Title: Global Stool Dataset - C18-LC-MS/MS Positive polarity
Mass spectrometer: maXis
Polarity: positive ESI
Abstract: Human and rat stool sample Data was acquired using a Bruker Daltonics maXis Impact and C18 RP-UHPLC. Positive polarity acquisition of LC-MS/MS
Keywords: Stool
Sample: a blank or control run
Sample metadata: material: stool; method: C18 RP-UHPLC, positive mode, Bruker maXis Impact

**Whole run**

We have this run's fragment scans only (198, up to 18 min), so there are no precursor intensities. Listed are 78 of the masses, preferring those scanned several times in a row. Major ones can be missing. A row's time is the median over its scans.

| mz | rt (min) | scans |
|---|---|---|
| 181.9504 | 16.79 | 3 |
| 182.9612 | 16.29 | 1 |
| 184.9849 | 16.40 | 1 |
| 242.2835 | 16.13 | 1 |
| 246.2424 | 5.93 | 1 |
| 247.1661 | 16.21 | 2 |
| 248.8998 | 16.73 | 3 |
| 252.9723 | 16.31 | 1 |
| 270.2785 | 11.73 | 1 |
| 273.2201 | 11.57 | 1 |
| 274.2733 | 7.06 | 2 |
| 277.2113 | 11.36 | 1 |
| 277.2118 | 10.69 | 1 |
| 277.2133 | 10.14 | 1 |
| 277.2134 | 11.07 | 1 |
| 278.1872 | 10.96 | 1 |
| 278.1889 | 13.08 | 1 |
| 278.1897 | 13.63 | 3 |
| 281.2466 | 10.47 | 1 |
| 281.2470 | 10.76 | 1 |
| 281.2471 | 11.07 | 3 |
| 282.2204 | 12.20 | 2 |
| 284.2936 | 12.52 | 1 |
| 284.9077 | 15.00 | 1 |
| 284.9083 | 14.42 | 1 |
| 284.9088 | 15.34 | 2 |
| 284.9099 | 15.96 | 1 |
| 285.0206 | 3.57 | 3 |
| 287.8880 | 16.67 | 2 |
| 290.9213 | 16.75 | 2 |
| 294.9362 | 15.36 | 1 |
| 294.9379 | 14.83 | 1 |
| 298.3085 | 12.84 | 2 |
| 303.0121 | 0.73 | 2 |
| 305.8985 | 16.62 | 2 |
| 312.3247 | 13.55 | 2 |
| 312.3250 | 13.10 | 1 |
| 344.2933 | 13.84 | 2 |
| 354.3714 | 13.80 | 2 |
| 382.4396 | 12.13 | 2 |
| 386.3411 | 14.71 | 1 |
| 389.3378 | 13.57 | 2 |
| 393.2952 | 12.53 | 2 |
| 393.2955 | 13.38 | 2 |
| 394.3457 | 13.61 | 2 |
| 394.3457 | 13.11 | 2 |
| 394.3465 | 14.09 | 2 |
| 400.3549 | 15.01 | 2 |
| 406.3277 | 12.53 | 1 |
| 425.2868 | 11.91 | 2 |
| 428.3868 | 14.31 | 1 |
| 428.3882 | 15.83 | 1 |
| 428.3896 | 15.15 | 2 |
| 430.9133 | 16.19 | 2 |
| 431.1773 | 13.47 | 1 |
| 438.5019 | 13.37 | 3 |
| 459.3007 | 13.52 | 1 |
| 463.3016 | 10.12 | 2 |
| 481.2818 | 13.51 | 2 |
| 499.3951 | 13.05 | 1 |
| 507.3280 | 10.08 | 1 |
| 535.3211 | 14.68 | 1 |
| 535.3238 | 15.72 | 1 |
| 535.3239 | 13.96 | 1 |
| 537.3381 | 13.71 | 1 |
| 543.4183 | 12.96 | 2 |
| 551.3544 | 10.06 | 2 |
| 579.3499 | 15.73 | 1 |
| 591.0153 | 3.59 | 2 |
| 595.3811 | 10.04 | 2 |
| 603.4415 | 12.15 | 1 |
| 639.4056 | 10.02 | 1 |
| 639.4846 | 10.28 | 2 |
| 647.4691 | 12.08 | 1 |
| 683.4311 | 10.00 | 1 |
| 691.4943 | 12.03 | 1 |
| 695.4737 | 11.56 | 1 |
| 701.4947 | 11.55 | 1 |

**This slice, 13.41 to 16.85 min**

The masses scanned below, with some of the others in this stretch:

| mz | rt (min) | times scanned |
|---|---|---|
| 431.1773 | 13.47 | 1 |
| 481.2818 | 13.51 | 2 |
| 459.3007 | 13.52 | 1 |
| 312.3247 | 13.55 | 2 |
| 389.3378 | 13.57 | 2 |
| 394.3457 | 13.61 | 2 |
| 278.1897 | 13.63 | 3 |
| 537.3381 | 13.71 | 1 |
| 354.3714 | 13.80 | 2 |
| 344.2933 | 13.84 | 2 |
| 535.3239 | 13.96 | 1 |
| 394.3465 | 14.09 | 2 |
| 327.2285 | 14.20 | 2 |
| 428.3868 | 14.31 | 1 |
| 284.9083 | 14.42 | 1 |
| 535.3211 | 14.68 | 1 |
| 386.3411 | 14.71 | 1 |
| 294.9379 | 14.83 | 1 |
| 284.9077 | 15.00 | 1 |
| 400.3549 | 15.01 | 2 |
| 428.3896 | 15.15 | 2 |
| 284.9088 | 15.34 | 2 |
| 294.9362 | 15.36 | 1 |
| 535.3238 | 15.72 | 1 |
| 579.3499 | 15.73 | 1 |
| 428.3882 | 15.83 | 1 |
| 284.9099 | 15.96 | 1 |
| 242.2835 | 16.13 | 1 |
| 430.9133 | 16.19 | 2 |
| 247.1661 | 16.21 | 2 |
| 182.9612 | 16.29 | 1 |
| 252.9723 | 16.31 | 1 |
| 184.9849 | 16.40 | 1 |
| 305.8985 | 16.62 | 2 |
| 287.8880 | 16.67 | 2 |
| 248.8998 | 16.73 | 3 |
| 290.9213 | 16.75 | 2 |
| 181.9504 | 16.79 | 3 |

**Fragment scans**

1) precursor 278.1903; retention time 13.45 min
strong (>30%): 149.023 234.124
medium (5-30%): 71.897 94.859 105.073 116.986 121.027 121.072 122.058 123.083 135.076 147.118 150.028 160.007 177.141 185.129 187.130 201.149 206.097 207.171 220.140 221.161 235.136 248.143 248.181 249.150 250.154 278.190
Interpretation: Ion formula probably C20H24N+. Much of the strong signal is not assigned to this ion.

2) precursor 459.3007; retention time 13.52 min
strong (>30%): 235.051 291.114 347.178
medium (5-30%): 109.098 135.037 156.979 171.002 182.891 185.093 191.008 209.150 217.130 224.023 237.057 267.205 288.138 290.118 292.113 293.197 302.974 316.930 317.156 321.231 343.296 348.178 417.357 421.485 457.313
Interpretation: Ion formula probably C28H40N2NaO2+. This scan alone may not settle the call. Much of the strong signal is not assigned to this ion.

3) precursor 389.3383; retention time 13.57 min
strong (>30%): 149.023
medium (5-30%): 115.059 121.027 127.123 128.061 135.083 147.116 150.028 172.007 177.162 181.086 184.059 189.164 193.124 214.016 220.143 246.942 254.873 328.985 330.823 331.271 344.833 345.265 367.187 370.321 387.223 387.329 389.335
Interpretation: By mass alone: 147.116 C11H15+, 127.123 C7H15N2+.

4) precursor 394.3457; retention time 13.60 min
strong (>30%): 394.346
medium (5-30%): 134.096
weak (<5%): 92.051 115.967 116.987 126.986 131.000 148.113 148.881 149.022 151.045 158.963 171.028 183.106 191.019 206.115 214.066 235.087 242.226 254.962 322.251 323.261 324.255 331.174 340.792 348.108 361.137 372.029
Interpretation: [M+H]+ of C28H43N; best candidate, uncertain: DODPA, CC(C)(C)CC(C)(C)c1ccc(Nc2ccc(C(C)(C)CC(C)(C)C)cc2)cc1.
Assigned peaks: 394.346: precursor; 322.251: C23H32N+ loss of C5H12; 148.113: C10H14N+; 134.096: C9H12N+
Chance of each structure for C28H43N [M+H]+: DODPA, CC(C)(C)CC(C)(C)c1ccc(Nc2ccc(C(C)(C)CC(C)(C)C)cc2)cc1 0.52; CCC(C)CC(C)(C)c1ccc(Nc2ccc(C(C)(C)CC(C)(C)C)cc2)cc1 0.05; not listed 0.43

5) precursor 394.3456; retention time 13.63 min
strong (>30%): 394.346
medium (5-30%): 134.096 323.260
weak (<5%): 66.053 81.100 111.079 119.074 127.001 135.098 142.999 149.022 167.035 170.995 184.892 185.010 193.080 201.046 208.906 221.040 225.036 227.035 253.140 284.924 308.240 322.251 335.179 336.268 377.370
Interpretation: [M+H]+ of C28H43N; best candidate, uncertain: DODPA, CC(C)(C)CC(C)(C)c1ccc(Nc2ccc(C(C)(C)CC(C)(C)C)cc2)cc1. This scan alone may not settle the call.
Assigned peaks: 394.346: precursor; 336.268: C24H34N+ loss of C4H10; 322.251: C23H32N+ loss of C5H12; 134.096: C9H12N+
Chance of each structure for C28H43N [M+H]+: DODPA, CC(C)(C)CC(C)(C)c1ccc(Nc2ccc(C(C)(C)CC(C)(C)C)cc2)cc1 0.56; CCC(C)CC(C)(C)c1ccc(Nc2ccc(C(C)(C)CC(C)(C)C)cc2)cc1 0.05; not listed 0.39

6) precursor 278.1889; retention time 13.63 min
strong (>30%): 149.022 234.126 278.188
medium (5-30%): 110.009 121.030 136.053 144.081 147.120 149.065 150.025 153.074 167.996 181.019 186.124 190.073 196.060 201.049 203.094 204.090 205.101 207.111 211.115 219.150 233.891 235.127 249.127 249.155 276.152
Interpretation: Ion formula probably C20H24N+. This scan alone may not settle the call. Much of the strong signal is not assigned to this ion.

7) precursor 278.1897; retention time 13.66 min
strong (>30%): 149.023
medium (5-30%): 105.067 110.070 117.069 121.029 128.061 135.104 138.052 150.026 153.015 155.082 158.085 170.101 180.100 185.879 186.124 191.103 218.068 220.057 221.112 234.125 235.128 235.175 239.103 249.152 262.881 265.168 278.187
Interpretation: Ion formula probably C20H24N+. This scan alone may not settle the call. Much of the strong signal is not assigned to this ion.

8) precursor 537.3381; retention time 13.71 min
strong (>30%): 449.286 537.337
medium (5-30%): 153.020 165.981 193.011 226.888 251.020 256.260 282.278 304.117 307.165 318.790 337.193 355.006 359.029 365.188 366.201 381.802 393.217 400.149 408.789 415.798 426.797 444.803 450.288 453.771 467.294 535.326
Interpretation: Ion formula probably C28H50NaO8+. This scan alone may not settle the call.

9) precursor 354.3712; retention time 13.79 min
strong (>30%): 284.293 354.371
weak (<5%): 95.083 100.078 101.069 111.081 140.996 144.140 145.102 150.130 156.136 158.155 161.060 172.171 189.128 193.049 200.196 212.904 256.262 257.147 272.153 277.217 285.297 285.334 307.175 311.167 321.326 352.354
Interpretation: Ion C23H48NO+, likely [M+H]+ of C23H47NO; structure open.
Assigned peaks: 354.371: precursor; 284.293: C18H38NO+ loss of C5H10; 256.262: C16H34NO+ loss of C7H14; 158.155: C9H20NO+; 111.081: C7H11O+
Chance of each structure for C23H47NO [M+H]+: amylamine-C18:0, CCCCCCCCCCCCCCCCCC(=O)NCCCCC 0.09; N-undecyldodecanamide, CCCCCCCCCCCNC(=O)CCCCCCCCCCC 0.03; not listed 0.88

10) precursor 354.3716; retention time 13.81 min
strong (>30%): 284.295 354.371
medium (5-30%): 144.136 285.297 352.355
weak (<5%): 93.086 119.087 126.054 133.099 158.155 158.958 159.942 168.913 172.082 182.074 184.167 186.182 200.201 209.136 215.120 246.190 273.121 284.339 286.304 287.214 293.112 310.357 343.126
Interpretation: Ion C23H48NO+, likely [M+H]+ of C23H47NO; structure open.
Assigned peaks: 354.371: precursor; 284.295: C18H38NO+ loss of C5H10; 200.201: C12H26NO+
Chance of each structure for C23H47NO [M+H]+: amylamine-C18:0, CCCCCCCCCCCCCCCCCC(=O)NCCCCC 0.08; N-(3-methylbutyl)octadecanamide, CCCCCCCCCCCCCCCCCC(=O)NCCC(C)C 0.05; N-undecyldodecanamide, CCCCCCCCCCCNC(=O)CCCCCCCCCCC 0.04; not listed 0.83

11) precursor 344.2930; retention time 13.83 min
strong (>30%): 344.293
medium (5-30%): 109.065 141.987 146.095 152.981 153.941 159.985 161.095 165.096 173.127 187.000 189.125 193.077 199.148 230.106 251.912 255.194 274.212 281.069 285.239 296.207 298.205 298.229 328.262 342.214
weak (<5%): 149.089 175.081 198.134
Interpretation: Ion formula probably C23H38NO+. This scan alone may not settle the call.

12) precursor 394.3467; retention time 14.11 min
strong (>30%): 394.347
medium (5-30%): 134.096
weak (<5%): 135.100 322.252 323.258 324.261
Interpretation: Likely DODPA, CC(C)(C)CC(C)(C)c1ccc(Nc2ccc(C(C)(C)CC(C)(C)C)cc2)cc1 (C28H43N, [M+H]+).
Assigned peaks: 394.347: precursor; 322.252: C23H32N+ (piece *C(C)(C)c1ccc(Nc2ccc(C(C)(C)CC(C)(C)C)cc2)cc1); 134.096: C9H12N+
Chance of each structure for C28H43N [M+H]+: DODPA, CC(C)(C)CC(C)(C)c1ccc(Nc2ccc(C(C)(C)CC(C)(C)C)cc2)cc1 0.71; CCCCCC(C)(C)c1ccc(Nc2ccc(C(C)(C)CCCCC)cc2)cc1 0.12; CCC(C)(C)C(C)(C)c1ccc(Nc2ccc(C(C)(C)C(C)(C)CC)cc2)cc1 0.04; not listed 0.13

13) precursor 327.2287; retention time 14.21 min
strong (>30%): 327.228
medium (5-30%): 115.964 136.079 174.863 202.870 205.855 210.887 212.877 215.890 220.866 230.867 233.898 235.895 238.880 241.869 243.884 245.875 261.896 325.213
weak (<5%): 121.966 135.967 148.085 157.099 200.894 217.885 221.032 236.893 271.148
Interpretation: Ion formula probably C22H31O2+. This scan alone may not settle the call.

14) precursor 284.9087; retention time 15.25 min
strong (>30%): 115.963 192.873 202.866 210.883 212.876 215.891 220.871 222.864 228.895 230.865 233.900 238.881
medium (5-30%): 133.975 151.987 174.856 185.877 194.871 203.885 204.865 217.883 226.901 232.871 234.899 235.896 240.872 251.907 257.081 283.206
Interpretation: Reads as inorganic or metal-containing ion.

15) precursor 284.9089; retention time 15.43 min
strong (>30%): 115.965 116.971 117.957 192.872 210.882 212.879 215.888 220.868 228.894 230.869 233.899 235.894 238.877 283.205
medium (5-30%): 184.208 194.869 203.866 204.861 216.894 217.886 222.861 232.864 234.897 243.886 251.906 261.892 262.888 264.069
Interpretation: Reads as inorganic or metal-containing ion.

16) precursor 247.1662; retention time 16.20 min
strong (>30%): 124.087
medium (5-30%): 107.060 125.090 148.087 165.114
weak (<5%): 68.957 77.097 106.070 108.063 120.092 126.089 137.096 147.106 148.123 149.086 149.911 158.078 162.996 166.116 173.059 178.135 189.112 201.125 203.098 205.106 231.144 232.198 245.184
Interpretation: Ion formula probably C12H19N6+.
Assigned peaks: 165.114: C8H13N4+ loss of C4H6N2; 148.087: C8H10N3+ loss of C4H9N3; 124.087: C6H10N3+; 107.060: C6H7N2+

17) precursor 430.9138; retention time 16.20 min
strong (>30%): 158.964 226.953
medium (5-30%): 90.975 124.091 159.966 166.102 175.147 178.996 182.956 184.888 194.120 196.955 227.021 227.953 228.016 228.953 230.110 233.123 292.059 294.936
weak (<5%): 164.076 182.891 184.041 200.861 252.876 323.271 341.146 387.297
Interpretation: Reads as salt cluster ion. This scan alone may not settle the call.

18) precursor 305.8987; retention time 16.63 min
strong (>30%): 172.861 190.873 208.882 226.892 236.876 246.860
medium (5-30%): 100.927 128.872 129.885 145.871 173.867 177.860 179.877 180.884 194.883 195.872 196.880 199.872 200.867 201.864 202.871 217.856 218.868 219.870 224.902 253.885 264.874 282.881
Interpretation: Reads as inorganic or metal-containing ion. This scan alone may not settle the call.

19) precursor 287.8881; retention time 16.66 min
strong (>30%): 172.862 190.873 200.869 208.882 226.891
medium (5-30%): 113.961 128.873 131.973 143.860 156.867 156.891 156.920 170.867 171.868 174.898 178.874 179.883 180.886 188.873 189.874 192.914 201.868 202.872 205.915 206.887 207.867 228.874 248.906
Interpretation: Ion formula probably C4H5Cl2KNO5S+. This scan alone may not settle the call.

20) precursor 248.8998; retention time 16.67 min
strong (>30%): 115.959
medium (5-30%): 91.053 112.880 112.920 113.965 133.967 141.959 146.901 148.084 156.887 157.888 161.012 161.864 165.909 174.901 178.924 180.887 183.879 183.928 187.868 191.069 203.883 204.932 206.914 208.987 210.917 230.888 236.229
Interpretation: Reads as inorganic or metal-containing ion.

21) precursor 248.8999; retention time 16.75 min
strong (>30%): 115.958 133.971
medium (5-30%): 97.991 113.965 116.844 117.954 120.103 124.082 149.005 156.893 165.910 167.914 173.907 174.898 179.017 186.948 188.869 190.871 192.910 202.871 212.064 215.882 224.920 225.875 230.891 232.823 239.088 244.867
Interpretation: Reads as inorganic or metal-containing ion.

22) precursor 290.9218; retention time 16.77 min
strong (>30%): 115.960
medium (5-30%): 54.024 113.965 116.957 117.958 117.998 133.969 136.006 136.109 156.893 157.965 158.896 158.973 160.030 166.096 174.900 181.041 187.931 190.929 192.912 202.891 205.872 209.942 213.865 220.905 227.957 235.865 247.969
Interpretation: Reads as inorganic or metal-containing ion.

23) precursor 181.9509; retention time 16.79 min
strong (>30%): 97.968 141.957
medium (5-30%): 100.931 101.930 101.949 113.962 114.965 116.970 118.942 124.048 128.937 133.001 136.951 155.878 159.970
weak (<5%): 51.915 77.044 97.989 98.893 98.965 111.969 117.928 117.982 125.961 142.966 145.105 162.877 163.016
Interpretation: Reads as inorganic or metal-containing ion.

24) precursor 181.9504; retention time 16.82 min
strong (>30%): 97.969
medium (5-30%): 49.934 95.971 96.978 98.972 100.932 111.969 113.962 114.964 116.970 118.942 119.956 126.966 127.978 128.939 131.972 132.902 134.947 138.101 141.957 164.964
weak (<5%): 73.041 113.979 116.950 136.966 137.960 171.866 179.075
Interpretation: Reads as inorganic or metal-containing ion.

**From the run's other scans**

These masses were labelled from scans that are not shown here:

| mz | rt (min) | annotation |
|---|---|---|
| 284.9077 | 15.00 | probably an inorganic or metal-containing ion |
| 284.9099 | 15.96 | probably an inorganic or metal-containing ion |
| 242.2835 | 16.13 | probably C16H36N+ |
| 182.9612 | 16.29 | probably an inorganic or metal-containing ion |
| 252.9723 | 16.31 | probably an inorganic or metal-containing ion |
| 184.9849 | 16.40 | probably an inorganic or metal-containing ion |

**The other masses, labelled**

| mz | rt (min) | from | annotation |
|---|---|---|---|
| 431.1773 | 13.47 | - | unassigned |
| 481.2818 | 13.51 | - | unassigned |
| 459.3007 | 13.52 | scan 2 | tentatively C28H40N2NaO2+ (the spectrum may be mixed) |
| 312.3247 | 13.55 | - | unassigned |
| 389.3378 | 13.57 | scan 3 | unassigned |
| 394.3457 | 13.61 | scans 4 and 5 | tentatively DODPA, C28H43N [M+H]+, usually a lab contaminant |
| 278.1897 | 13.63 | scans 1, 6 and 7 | tentatively C20H24N+ (the spectrum may be mixed) |
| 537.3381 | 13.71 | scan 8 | tentatively C28H50NaO8+ |
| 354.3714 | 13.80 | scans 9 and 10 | probably C23H47NO [M+H]+ |
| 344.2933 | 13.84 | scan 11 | tentatively C23H38NO+ |
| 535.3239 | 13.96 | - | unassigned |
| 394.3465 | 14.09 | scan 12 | likely DODPA, C28H43N [M+H]+, usually a lab contaminant |
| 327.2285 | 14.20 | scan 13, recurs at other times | tentatively C22H31O2+ (perhaps background, or a peak's tail) |
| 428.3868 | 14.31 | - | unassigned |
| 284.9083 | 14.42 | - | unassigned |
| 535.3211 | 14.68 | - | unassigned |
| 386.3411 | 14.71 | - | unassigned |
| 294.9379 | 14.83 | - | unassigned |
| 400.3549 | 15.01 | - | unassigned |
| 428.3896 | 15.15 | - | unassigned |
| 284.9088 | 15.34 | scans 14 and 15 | probably an inorganic or metal-containing ion |
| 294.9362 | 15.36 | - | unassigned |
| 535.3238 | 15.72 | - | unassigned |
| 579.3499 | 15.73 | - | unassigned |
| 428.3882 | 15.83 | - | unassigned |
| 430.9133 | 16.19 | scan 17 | probably a salt cluster ion |
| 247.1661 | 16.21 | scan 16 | tentatively C12H19N6+ |
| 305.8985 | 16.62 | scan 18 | probably an inorganic or metal-containing ion |
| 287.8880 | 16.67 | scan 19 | tentatively C4H5Cl2KNO5S+ |
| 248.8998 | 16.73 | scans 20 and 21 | probably an inorganic or metal-containing ion |
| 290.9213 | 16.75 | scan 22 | probably an inorganic or metal-containing ion |
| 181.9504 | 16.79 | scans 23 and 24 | probably an inorganic or metal-containing ion |